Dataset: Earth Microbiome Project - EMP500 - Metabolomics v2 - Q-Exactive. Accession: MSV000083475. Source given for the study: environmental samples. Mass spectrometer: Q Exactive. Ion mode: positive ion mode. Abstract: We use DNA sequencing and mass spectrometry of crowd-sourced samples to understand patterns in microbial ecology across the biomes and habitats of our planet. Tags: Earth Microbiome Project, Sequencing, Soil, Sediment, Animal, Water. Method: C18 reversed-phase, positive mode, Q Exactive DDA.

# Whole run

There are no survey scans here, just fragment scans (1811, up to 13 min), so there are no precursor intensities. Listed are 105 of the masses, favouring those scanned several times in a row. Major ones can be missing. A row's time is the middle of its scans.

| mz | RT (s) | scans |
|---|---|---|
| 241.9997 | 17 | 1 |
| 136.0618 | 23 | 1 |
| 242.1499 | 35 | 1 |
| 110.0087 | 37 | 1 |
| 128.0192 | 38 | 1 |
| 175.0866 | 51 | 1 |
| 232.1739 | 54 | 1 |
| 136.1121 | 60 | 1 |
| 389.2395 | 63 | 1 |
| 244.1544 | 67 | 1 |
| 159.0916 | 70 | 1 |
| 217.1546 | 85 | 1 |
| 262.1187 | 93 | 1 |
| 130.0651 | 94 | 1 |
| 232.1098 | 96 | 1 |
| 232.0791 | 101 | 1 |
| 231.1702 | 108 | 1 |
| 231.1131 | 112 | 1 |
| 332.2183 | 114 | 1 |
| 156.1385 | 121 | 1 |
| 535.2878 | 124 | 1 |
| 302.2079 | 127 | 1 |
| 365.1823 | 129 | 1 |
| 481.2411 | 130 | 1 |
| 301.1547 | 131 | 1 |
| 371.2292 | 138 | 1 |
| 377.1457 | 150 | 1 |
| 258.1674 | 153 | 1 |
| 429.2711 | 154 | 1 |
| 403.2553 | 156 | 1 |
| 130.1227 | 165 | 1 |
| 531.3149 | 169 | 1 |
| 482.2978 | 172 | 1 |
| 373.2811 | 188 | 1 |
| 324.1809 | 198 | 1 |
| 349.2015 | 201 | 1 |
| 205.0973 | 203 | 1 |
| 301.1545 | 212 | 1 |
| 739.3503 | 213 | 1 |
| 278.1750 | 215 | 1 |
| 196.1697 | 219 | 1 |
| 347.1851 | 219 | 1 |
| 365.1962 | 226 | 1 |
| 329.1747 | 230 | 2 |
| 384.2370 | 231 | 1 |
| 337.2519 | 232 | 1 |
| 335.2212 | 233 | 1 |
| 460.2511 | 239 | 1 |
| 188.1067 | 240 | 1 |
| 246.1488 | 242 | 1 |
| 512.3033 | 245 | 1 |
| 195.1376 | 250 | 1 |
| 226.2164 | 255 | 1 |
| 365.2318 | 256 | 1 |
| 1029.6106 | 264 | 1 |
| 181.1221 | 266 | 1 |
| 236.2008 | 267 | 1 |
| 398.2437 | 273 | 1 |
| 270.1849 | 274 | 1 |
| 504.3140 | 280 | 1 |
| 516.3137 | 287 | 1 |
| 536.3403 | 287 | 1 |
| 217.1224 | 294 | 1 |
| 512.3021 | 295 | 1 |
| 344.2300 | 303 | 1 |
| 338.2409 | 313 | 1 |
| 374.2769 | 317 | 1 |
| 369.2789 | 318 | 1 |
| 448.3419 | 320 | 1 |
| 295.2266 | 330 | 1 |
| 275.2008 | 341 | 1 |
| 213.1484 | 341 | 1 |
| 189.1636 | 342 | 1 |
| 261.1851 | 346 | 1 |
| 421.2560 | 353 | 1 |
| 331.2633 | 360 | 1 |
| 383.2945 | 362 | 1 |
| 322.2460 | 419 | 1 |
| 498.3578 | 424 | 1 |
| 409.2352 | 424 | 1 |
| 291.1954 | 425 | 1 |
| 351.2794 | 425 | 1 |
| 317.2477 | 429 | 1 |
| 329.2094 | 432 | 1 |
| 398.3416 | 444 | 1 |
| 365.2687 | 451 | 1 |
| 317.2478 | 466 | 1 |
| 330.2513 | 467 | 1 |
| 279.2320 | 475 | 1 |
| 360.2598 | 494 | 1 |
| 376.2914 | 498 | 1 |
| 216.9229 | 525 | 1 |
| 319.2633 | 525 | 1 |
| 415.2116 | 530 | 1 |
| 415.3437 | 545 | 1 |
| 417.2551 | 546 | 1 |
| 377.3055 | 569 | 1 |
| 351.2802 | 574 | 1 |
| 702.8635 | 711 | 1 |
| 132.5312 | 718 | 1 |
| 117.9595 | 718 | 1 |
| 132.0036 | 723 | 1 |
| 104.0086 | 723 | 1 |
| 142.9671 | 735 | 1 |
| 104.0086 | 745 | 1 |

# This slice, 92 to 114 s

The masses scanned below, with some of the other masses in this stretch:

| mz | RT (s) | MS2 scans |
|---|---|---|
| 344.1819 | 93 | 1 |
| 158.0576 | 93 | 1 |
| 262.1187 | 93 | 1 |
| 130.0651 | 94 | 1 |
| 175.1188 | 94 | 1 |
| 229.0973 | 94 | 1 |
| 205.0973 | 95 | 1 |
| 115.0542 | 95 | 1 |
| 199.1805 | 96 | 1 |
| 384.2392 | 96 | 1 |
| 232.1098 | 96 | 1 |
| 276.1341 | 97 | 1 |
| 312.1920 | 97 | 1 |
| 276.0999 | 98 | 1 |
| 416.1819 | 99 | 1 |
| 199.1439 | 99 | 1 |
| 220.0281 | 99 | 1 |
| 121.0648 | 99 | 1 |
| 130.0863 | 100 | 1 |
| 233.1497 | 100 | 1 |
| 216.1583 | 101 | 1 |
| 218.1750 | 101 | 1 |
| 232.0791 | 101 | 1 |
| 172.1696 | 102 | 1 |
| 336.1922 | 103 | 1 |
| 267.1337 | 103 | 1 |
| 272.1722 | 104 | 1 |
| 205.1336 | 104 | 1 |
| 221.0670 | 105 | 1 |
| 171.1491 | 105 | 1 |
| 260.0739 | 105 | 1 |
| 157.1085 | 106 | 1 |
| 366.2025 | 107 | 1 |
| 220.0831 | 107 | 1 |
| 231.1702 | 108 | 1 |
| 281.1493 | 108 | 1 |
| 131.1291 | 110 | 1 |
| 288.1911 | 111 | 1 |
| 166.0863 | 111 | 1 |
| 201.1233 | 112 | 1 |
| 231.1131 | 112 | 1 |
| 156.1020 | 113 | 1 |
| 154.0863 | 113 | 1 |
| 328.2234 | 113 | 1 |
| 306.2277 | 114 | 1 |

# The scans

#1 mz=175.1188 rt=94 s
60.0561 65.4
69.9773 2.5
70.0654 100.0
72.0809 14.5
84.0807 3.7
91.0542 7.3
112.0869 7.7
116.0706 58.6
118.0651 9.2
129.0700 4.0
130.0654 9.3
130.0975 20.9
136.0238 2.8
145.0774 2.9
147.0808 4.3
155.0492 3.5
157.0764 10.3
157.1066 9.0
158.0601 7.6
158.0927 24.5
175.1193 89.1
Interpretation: [M+H]+, C6H14N4O2, NC(=N)NCCCC(N)C(=O)O, Arginine [level 2]. (Carboxylic acids and derivatives).
Fragment ions: 70.0654 C4H8N+ (loss of C2H7N3O2); 72.0809 C4H10N+ (loss of C2H5N3O2); 112.0869 C5H10N3+ (loss of CH5NO2); 116.0706 C5H10NO2+ (loss of CH5N3); 130.0975 C5H12N3O+ (loss of CH3NO); 158.0927 C6H12N3O2+ (loss of NH3); 175.1193 C6H15N4O2+ precursor

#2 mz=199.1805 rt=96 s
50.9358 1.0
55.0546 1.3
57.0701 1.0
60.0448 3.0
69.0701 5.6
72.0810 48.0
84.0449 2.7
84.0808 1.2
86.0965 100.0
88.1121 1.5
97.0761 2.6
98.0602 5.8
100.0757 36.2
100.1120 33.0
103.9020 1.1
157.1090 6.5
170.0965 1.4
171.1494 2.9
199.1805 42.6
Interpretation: Composition C11H23N2O+; not identified further.
Fragment ions: 69.0701 C5H9+ (loss of C6H14N2O); 72.0810 C4H10N+ (loss of C7H13NO); 86.0965 C5H12N+ (loss of C6H11NO); 98.0602 C5H8NO+ (loss of C6H15N); 100.0757 C5H10NO+ (loss of C6H13N); 100.1120 C6H14N+ (loss of C5H9NO); 199.1805 C11H23N2O+ precursor

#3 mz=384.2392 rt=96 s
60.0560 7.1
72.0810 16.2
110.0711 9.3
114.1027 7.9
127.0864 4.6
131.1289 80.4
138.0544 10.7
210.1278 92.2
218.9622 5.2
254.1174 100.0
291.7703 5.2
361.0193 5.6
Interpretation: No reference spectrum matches. Candidate ion formulas, none certain: C21H30N5O2+, score 0.69. Top candidate: [M+H]+ of C21H29N5O2. Assuming C21H30N5O2+: assigned ions: 254.1174 C16H16NO2+, 210.1278 C15H16N+, 138.0544 C7H8NO2+, 131.1289 C5H15N4+, 127.0864 C6H11N2O+, 114.1027 C5H12N3+, 110.0711 C5H8N3+, 72.0810 C4H10N+.

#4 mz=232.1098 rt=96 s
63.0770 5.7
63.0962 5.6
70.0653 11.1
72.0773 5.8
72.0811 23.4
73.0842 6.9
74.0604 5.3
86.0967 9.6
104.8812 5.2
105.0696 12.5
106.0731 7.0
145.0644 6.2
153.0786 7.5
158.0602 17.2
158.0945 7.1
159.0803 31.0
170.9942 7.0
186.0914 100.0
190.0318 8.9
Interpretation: Ion formula probably C12H19KNO+. This ion alone may not settle the call.

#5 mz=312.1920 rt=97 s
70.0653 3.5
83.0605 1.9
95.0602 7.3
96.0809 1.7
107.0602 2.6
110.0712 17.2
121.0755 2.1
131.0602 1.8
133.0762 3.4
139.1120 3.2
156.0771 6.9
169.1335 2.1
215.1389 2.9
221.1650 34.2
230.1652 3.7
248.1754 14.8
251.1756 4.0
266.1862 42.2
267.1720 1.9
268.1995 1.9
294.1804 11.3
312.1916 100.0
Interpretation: Ion C15H26N3O4+, likely [M+H]+ of C15H25N3O4; structure open. Class: Carboxylic acids and derivatives.
Ranked candidates for C15H25N3O4 [M+H]+: CCCCCC1OC(O)CC1n1cnc(CC(N)C(=O)O)c1 (29%); O=C(CCCCCCCCO)NC(Cc1cnc[nH]1)C(=O)O (in silico) (4%); not listed (67%)
Fragment ions: 70.0653 C4H8N+; 83.0605 C4H7N2+; 95.0602 C5H7N2+; 96.0809 C6H10N+; 107.0602 C6H7N2+; 110.0712 C5H8N3+; 121.0755 C7H9N2+ (loss of C8H17NO4); 131.0602 C8H7N2+; 133.0762 C8H9N2+ (loss of C7H17NO4); 139.1120 C9H15O+ (loss of C6H11N3O3); 156.0771 C6H10N3O2+ (loss of C9H16O2); 169.1335 C9H17N2O+ (loss of C6H9NO3); 215.1389 C10H19N2O3+ (loss of C5H7NO); 221.1650 C13H21N2O+ (loss of C2H5NO3); 230.1652 C14H20N3+; 248.1754 C14H22N3O+ (loss of CH2O2 + H2O); 251.1756 C14H23N2O2+ (loss of CH3NO2); 266.1862 C14H24N3O2+ (loss of CH2O2); 294.1804 C15H24N3O3+ (loss of H2O); 312.1916 C15H26N3O4+ precursor

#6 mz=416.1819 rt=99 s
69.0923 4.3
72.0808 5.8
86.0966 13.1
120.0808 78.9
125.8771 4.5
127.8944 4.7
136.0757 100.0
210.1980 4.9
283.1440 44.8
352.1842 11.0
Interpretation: Tentatively Phe-Tyr-Ser, NC(Cc1ccccc1)C(=O)NC(Cc1ccc(O)cc1)C(=O)NC(CO)C(=O)O or a related isomer (C21H25N3O6, [M+H]+).
Ranked candidates for C21H25N3O6 [M+H]+: Phe-Tyr-Ser, NC(Cc1ccccc1)C(=O)NC(Cc1ccc(O)cc1)C(=O)NC(CO)C(=O)O (31%); Tyr-Phe-Ser, NC(Cc1ccc(O)cc1)C(=O)NC(Cc1ccccc1)C(=O)NC(CO)C(=O)O (12%); Ser-Tyr-Phe, NC(CO)C(=O)NC(Cc1ccc(O)cc1)C(=O)NC(Cc1ccccc1)C(=O)O (8%); Tyr-Ser-Phe, NC(Cc1ccc(O)cc1)C(=O)NC(CO)C(=O)NC(Cc1ccccc1)C(=O)O (7%); Phe-Ser-Tyr, NC(Cc1ccccc1)C(=O)NC(CO)C(=O)NC(Cc1ccc(O)cc1)C(=O)O (6%); not listed (36%)
Fragment ions: 72.0808 C4H10N+; 86.0966 C5H12N+; 120.0808 C8H10N+; 136.0757 C8H10NO+; 283.1440 C17H19N2O2+ (loss of C4H7NO4)

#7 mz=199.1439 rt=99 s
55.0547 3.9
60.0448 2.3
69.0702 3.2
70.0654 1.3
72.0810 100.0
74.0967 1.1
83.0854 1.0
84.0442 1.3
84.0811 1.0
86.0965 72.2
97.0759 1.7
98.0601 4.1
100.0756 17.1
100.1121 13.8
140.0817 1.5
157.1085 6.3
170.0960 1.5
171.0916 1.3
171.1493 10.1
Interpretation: Composition C10H19N2O2+; not identified further.
Fragment ions: 72.0810 C4H10N+ (loss of C6H9NO2); 86.0965 C5H12N+ (loss of C5H7NO2); 98.0601 C5H8NO+ (loss of C5H11NO); 100.0756 C5H10NO+ (loss of C5H9NO); 100.1121 C6H14N+ (loss of C4H5NO2); 171.1493 C9H19N2O+ (loss of CO)

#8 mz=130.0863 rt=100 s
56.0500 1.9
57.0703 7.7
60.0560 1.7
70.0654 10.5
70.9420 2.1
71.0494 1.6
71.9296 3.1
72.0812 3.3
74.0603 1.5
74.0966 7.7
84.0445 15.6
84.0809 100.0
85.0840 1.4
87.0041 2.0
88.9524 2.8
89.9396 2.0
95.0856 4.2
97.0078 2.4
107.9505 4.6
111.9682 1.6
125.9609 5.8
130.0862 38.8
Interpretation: Ion C6H12NO2+, likely [M+H]+ of C6H11NO2; structure open. Class: Carboxylic acids and derivatives.
Ranked candidates for C6H11NO2 [M+H]+: Pipecolic acid, O=C(O)C1CCCCN1 (24%); N-Methyl-L-proline, CN1CCCC1C(=O)O (4%); not listed (72%)
Fragment ions: 57.0703 C4H9+ (loss of C2H3NO2); 70.0654 C4H8N+ (loss of C2H4O2); 74.0966 C4H12N+ (loss of C2O2); 84.0445 C4H6NO+ (loss of C2H6O); 84.0809 C5H10N+ (loss of CH2O2); 130.0862 C6H12NO2+ precursor

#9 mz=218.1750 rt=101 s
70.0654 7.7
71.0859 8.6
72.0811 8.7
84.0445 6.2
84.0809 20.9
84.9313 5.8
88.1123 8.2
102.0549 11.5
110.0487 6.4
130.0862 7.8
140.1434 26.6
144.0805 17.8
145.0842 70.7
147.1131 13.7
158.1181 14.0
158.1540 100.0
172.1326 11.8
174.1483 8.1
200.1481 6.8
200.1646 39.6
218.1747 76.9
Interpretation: Tentatively CCCCCCCNC(C(=O)O)C(C)O or a related isomer (C11H23NO3, [M+H]+). Class: Carboxylic acids and derivatives.
Ranked candidates for C11H23NO3 [M+H]+: CCCCCCCNC(C(=O)O)C(C)O (27%); not listed (73%)
Fragment ions: 70.0654 C4H8N+ (loss of C7H16O3); 71.0859 C5H11+ (loss of C6H13NO3); 72.0811 C4H10N+ (loss of C7H14O3); 84.0445 C4H6NO+; 84.0809 C5H10N+ (loss of C6H14O3); 88.1123 C5H14N+ (loss of C6H10O3); 102.0549 C4H8NO2+ (loss of C7H16O); 130.0862 C6H12NO2+ (loss of C5H12O); 140.1434 C9H18N+ (loss of C2H6O3); 158.1181 C8H16NO2+ (loss of C3H8O); 158.1540 C9H20NO+ (loss of C2H4O2); 172.1326 C9H18NO2+ (loss of C2H6O); 174.1483 C9H20NO2+ (loss of C2H4O); 200.1646 C11H22NO2+ (loss of H2O); 218.1747 C11H24NO3+ precursor

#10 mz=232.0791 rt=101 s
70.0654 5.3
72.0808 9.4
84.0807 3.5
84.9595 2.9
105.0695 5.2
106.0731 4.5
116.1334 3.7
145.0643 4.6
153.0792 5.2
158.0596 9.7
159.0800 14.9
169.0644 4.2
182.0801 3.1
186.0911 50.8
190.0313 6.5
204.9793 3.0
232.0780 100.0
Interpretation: Level 4: C13H14NOS+.
Fragment ions: 70.0654 C4H8N+ (loss of C9H6OS); 84.0807 C5H10N+ (loss of C8H4OS); 105.0695 C8H9+ (loss of C5H5NOS); 145.0643 C10H9O+ (loss of C3H5NS); 158.0596 C10H8NO+ (loss of C3H6S); 159.0800 C11H11O+ (loss of C2H3NS); 169.0644 C12H9O+ (loss of CH5NS); 186.0911 C12H12NO+ (loss of CH2S); 190.0313 C10H8NOS+ (loss of C3H6); 232.0780 C13H14NOS+ precursor

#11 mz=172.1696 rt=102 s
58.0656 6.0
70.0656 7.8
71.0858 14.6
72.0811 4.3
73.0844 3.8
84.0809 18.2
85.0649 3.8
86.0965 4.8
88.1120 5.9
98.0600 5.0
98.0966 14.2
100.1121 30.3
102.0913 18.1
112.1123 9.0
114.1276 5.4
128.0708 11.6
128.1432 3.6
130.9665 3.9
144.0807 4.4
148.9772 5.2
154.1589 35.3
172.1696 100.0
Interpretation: Ion C10H22NO+, likely [M+H]+ of C10H21NO; structure open.
Fragment ions: 58.0656 C3H8N+ (loss of C7H14O); 70.0656 C4H8N+ (loss of C6H14O); 71.0858 C5H11+ (loss of C5H11NO); 72.0811 C4H10N+ (loss of C6H12O); 84.0809 C5H10N+ (loss of C5H12O); 85.0649 C5H9O+ (loss of C5H13N); 86.0965 C5H12N+ (loss of C5H10O); 88.1120 C5H14N+ (loss of C5H8O); 98.0966 C6H12N+ (loss of C4H10O); 100.1121 C6H14N+ (loss of C4H8O); 102.0913 C5H12NO+ (loss of C5H10); 112.1123 C7H14N+ (loss of C3H8O); 114.1276 C7H16N+ (loss of C3H6O); 128.1432 C8H18N+ (loss of C2H4O); 154.1589 C10H20N+ (loss of H2O); 172.1696 C10H22NO+ precursor

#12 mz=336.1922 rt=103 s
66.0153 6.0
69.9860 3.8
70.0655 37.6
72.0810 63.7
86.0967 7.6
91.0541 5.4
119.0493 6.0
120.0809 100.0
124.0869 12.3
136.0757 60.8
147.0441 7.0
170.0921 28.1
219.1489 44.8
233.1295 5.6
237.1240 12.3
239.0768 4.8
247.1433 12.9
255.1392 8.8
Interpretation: Ion C17H26N3O4+, likely [M+H]+ of C17H25N3O4; structure open.
Ranked candidates for C17H25N3O4 [M+H]+: Phe-Val-Ala, CC(NC(=O)C(NC(=O)C(N)Cc1ccccc1)C(C)C)C(=O)O (45%); Phe-Ala-Val, CC(NC(=O)C(N)Cc1ccccc1)C(=O)NC(C(=O)O)C(C)C (8%); not listed (47%)
Fragment ions: 70.0655 C4H8N+; 72.0810 C4H10N+; 86.0967 C5H12N+; 91.0541 C7H7+; 119.0493 C8H7O+; 120.0809 C8H10N+; 124.0869 C6H10N3+; 136.0757 C8H10NO+; 147.0441 C9H7O2+ (loss of C8H19N3O2); 170.0921 C7H12N3O2+ (loss of C10H14O2); 219.1489 C13H19N2O+ (loss of C4H7NO3); 237.1240 C12H17N2O3+ (loss of C5H9NO); 247.1433 C14H19N2O2+ (loss of C3H7NO2)

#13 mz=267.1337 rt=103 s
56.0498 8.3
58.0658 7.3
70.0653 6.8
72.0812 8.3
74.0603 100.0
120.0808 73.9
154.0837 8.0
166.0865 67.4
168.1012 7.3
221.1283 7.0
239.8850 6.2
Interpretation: H-Thr-Phe-OH, C13H18N2O4, [M+H]+, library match (level 2). SMILES CC(O)C(N)C(=O)NC(Cc1ccccc1)C(=O)O. Compound class: Carboxylic acids and derivatives.
Fragment ions: 56.0498 C3H6N+; 58.0658 C3H8N+; 70.0653 C4H8N+ (loss of C9H11NO4); 72.0812 C4H10N+ (loss of C9H9NO4); 74.0603 C3H8NO+ (loss of C10H11NO3); 120.0808 C8H10N+ phenylalanine immonium; 166.0865 C9H12NO2+ (loss of C4H7NO2); 221.1283 C12H17N2O2+ (loss of CH2O2)

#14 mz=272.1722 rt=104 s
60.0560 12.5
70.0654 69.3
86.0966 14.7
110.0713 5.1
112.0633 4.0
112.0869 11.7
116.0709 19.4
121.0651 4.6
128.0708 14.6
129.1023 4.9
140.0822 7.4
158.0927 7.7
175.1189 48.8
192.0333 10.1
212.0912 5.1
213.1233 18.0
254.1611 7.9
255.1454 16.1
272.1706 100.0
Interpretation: Ion C11H22N5O3+, likely [M+H]+ of C11H21N5O3; structure open. Class: Carboxylic acids and derivatives.
Ranked candidates for C11H21N5O3 [M+H]+: NC(N)=NCCCC(N)C(=O)N1CCCC1C(=O)O (22%); Prolylarginine, N=C(N)NCCCC(NC(=O)C1CCCN1)C(=O)O (7%); not listed (71%)
Fragment ions: 70.0654 C4H8N+; 86.0966 C5H12N+ (loss of C6H10N4O3); 110.0713 C5H8N3+ (loss of C6H14N2O3); 112.0869 C5H10N3+ (loss of C6H12N2O3); 116.0709 C5H10NO2+ (loss of C6H12N4O); 121.0651 C8H9O+ (loss of C3H13N5O2); 128.0708 C6H10NO2+ (loss of C5H12N4O); 129.1023 C6H13N2O+ (loss of C5H9N3O2); 140.0822 C6H10N3O+ (loss of C5H12N2O2); 158.0927 C6H12N3O2+ (loss of C5H10N2O); 175.1189 C6H15N4O2+ (loss of C5H7NO); 213.1233 C10H17N2O3+ (loss of CH5N3); 254.1611 C11H20N5O2+ (loss of H2O); 255.1454 C11H19N4O3+ (loss of NH3); 272.1706 C11H22N5O3+ precursor

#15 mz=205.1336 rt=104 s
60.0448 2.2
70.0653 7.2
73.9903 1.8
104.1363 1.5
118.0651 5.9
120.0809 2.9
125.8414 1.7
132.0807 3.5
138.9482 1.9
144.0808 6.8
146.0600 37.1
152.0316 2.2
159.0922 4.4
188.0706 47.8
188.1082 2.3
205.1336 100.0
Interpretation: Composition C12H17N2O+; not identified further. Class: Indoles and derivatives.
Fragment ions: 60.0448 C2H6NO+ (loss of C10H11N); 70.0653 C4H8N+ (loss of C8H9NO); 118.0651 C8H8N+ (loss of C4H9NO); 120.0809 C8H10N+ (loss of C4H7NO); 132.0807 C9H10N+ (loss of C3H7NO); 144.0808 C10H10N+ (loss of C2H7NO); 146.0600 C9H8NO+ (loss of C3H9N); 159.0922 C10H11N2+ (loss of C2H6O); 205.1336 C12H17N2O+ precursor

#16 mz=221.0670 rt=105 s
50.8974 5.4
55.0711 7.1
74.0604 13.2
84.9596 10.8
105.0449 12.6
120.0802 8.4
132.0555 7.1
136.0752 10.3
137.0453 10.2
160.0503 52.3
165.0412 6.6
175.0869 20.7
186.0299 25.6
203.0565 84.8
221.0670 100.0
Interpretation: Tentative: 6-propionylpteridine-2,4(1H,3H)-dione (C9H8N4O3, [M+H]+), CCC(=O)c1cnc2[nH]c(=O)[nH]c(=O)c2n1, or a close isomer. Belongs to Organoheterocyclic compounds / Pteridines and derivatives.
Fragment ions: 105.0449 C6H5N2+ (loss of C3H4N2O3); 132.0555 C7H6N3+ (loss of C2H3NO3); 160.0503 C8H6N3O+ (loss of CH3NO2); 165.0412 C6H5N4O2+ (loss of C3H4O); 203.0565 C9H7N4O2+ (loss of H2O); 221.0670 C9H9N4O3+ precursor

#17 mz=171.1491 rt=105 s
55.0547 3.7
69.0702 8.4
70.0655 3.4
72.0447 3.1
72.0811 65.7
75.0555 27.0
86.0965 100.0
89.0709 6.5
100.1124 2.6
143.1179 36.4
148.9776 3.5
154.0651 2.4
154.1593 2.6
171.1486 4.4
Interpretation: Ion C9H19N2O+, likely [M+H]+ of C9H18N2O; structure open.
Fragment ions: 69.0702 C5H9+ (loss of C4H10N2O); 72.0811 C4H10N+ (loss of C5H9NO); 75.0555 C2H7N2O+ (loss of C7H12); 86.0965 C5H12N+ (loss of C4H7NO); 89.0709 C3H9N2O+ (loss of C6H10); 143.1179 C7H15N2O+ (loss of C2H4); 171.1486 C9H19N2O+ precursor

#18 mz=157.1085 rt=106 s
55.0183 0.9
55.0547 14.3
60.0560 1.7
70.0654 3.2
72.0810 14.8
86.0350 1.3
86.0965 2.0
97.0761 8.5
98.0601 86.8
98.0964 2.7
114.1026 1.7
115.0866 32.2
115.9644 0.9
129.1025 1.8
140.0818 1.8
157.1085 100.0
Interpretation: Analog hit: a known compound | C=CC(=O)NCCCCN=C(N)N | [M+H]+ | delta -28.0313 | -C2H4. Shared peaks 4, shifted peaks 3. So [M+H]+ of C6H12N4O. The link is tentative.
Fragment ions: 55.0183 C3H3O+ (loss of C3H10N4); 72.0810 C4H10N+ (loss of C2H3N3O); 97.0761 C5H9N2+ (loss of CH4N2O); 98.0601 C5H8NO+ (loss of CH5N3); 114.1026 C5H12N3+ (loss of HNCO); 115.0866 C5H11N2O+ (loss of CH2N2); 140.0818 C6H10N3O+ (loss of NH3); 157.1085 C6H13N4O+ precursor

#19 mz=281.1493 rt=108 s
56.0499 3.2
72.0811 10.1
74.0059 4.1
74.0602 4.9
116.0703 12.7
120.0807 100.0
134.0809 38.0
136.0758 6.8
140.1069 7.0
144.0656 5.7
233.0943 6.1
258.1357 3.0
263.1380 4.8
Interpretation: Ion C14H21N2O4+, likely [M+H]+ of C14H20N2O4; structure open. Class: Carboxylic acids and derivatives.
Ranked candidates for C14H20N2O4 [M+H]+: COC(=O)C(NC(=O)C(N)Cc1ccccc1)C(C)O (in silico) (21%); not listed (79%)
Fragment ions: 72.0811 C4H10N+; 74.0602 C3H8NO+; 116.0703 C5H10NO2+ (loss of C9H11NO2); 120.0807 C8H10N+ (loss of C6H11NO4); 134.0809 C5H12NO3+ (loss of C9H9NO); 136.0758 C8H10NO+ (loss of C6H11NO3); 140.1069 C8H14NO+ (loss of C6H7NO3); 144.0656 C6H10NO3+ (loss of C8H11NO)

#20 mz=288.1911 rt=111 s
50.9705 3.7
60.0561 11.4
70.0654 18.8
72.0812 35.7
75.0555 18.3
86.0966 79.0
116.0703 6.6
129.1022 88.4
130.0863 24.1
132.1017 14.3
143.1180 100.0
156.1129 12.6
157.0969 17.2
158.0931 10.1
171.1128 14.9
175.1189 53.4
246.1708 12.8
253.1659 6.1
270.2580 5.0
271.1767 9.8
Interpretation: Ion C13H26N3O4+, likely [M+H]+ of C13H25N3O4; structure open.
Ranked candidates for C13H25N3O4 [M+H]+: Gly-Ile-Val, CCC(C)C(NC(=O)CN)C(=O)NC(C(=O)O)C(C)C (7%); Gly-Val-Ile, CCC(C)C(NC(=O)C(NC(=O)CN)C(C)C)C(=O)O (6%); not listed (87%)
Fragment ions: 70.0654 C4H8N+; 72.0812 C4H10N+; 75.0555 C2H7N2O+; 86.0966 C5H12N+; 116.0703 C5H10NO2+ (loss of C8H16N2O2); 129.1022 C6H13N2O+ (loss of C7H13NO3); 130.0863 C6H12NO2+ (loss of C7H14N2O2); 132.1017 C6H14NO2+ (loss of C7H12N2O2); 143.1180 C7H15N2O+ (loss of C6H11NO3); 156.1129 C7H14N3O+ (loss of C6H12O3); 157.0969 C7H13N2O2+ (loss of C6H13NO2); 158.0931 C6H12N3O2+ (loss of C7H14O2); 171.1128 C8H15N2O2+ (loss of C5H11NO2); 246.1708 C12H24NO4+ (loss of CH2N2)

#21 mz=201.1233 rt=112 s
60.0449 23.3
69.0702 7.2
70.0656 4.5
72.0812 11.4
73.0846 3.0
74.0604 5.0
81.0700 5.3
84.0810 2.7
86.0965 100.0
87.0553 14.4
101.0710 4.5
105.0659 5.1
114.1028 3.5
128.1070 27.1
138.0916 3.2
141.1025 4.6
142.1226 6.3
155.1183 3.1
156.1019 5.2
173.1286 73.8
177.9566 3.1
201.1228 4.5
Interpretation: Composition C9H17N2O3+; not identified further. Class: Carboxylic acids and derivatives.
Fragment ions: 60.0449 C2H6NO+ (loss of C7H11NO2); 69.0702 C5H9+ (loss of C4H8N2O3); 70.0656 C4H8N+ (loss of C5H9NO3); 72.0812 C4H10N+ (loss of C5H7NO3); 74.0604 C3H8NO+ (loss of C6H9NO2); 81.0700 C6H9+ (loss of C3H8N2O3); 86.0965 C5H12N+ (loss of C4H5NO3); 87.0553 C3H7N2O+ (loss of C6H10O2); 101.0710 C4H9N2O+ (loss of C5H8O2); 105.0659 C3H9N2O2+ (loss of C6H8O); 128.1070 C7H14NO+ (loss of C2H3NO2); 141.1025 C7H13N2O+ (loss of C2H4O2); 142.1226 C8H16NO+ (loss of CHNO2); 156.1019 C8H14NO2+ (loss of CH3NO); 173.1286 C8H17N2O2+ (loss of CO); 201.1228 C9H17N2O3+ precursor

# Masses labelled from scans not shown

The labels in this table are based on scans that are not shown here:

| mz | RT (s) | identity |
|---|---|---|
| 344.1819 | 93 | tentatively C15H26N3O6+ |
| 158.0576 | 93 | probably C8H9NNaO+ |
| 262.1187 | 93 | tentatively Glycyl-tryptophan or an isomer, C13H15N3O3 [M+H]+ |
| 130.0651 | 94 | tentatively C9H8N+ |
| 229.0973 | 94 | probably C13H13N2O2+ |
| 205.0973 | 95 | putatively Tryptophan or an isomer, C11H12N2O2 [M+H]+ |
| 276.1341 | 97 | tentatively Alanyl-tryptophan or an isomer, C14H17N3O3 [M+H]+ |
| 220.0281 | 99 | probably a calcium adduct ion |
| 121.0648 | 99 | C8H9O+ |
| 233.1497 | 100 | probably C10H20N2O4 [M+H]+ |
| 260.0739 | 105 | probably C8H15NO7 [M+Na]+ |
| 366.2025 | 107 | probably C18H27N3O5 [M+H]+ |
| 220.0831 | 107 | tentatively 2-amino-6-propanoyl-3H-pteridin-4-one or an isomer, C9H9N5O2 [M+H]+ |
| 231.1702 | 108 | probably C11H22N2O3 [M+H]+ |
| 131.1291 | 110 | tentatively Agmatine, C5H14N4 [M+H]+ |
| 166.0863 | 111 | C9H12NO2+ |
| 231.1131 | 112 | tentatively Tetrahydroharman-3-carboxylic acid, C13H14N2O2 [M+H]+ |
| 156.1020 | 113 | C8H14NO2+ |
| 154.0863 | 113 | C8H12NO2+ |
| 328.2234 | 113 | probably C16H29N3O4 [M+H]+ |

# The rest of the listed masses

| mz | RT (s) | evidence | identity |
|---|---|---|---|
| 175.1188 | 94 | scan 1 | putatively Arginine, C6H14N4O2 [M+H]+ |
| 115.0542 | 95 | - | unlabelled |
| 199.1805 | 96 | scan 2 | C11H23N2O+ |
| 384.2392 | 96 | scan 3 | unlabelled |
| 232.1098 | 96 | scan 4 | tentatively C12H19KNO+ |
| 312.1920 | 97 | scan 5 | probably C15H25N3O4 [M+H]+ |
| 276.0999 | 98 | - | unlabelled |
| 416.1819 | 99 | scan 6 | tentatively Phe-Tyr-Ser or an isomer, C21H25N3O6 [M+H]+ |
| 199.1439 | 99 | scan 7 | C10H19N2O2+ |
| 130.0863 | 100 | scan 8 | probably C6H11NO2 [M+H]+ |
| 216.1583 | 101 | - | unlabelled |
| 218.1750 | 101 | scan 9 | tentatively CCCCCCCNC(C(=O)O)C(C)O or an isomer, C11H23NO3 [M+H]+ |
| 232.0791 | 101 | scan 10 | C13H14NOS+ |
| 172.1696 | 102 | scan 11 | probably C10H21NO [M+H]+ |
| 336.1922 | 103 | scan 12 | probably C17H25N3O4 [M+H]+ |
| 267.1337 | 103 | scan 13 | putatively H-Thr-Phe-OH, C13H18N2O4 [M+H]+ |
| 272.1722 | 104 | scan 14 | probably C11H21N5O3 [M+H]+ |
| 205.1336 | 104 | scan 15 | C12H17N2O+ |
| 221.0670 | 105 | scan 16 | tentatively 6-propionylpteridine-2,4(1H,3H)-dione or an isomer, C9H8N4O3 [M+H]+ |
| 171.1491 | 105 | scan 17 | probably C9H18N2O [M+H]+ |
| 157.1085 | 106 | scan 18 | probably C6H12N4O [M+H]+ |
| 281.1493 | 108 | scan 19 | probably C14H20N2O4 [M+H]+ |
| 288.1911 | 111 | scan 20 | probably C13H25N3O4 [M+H]+ |
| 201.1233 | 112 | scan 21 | C9H17N2O3+ |
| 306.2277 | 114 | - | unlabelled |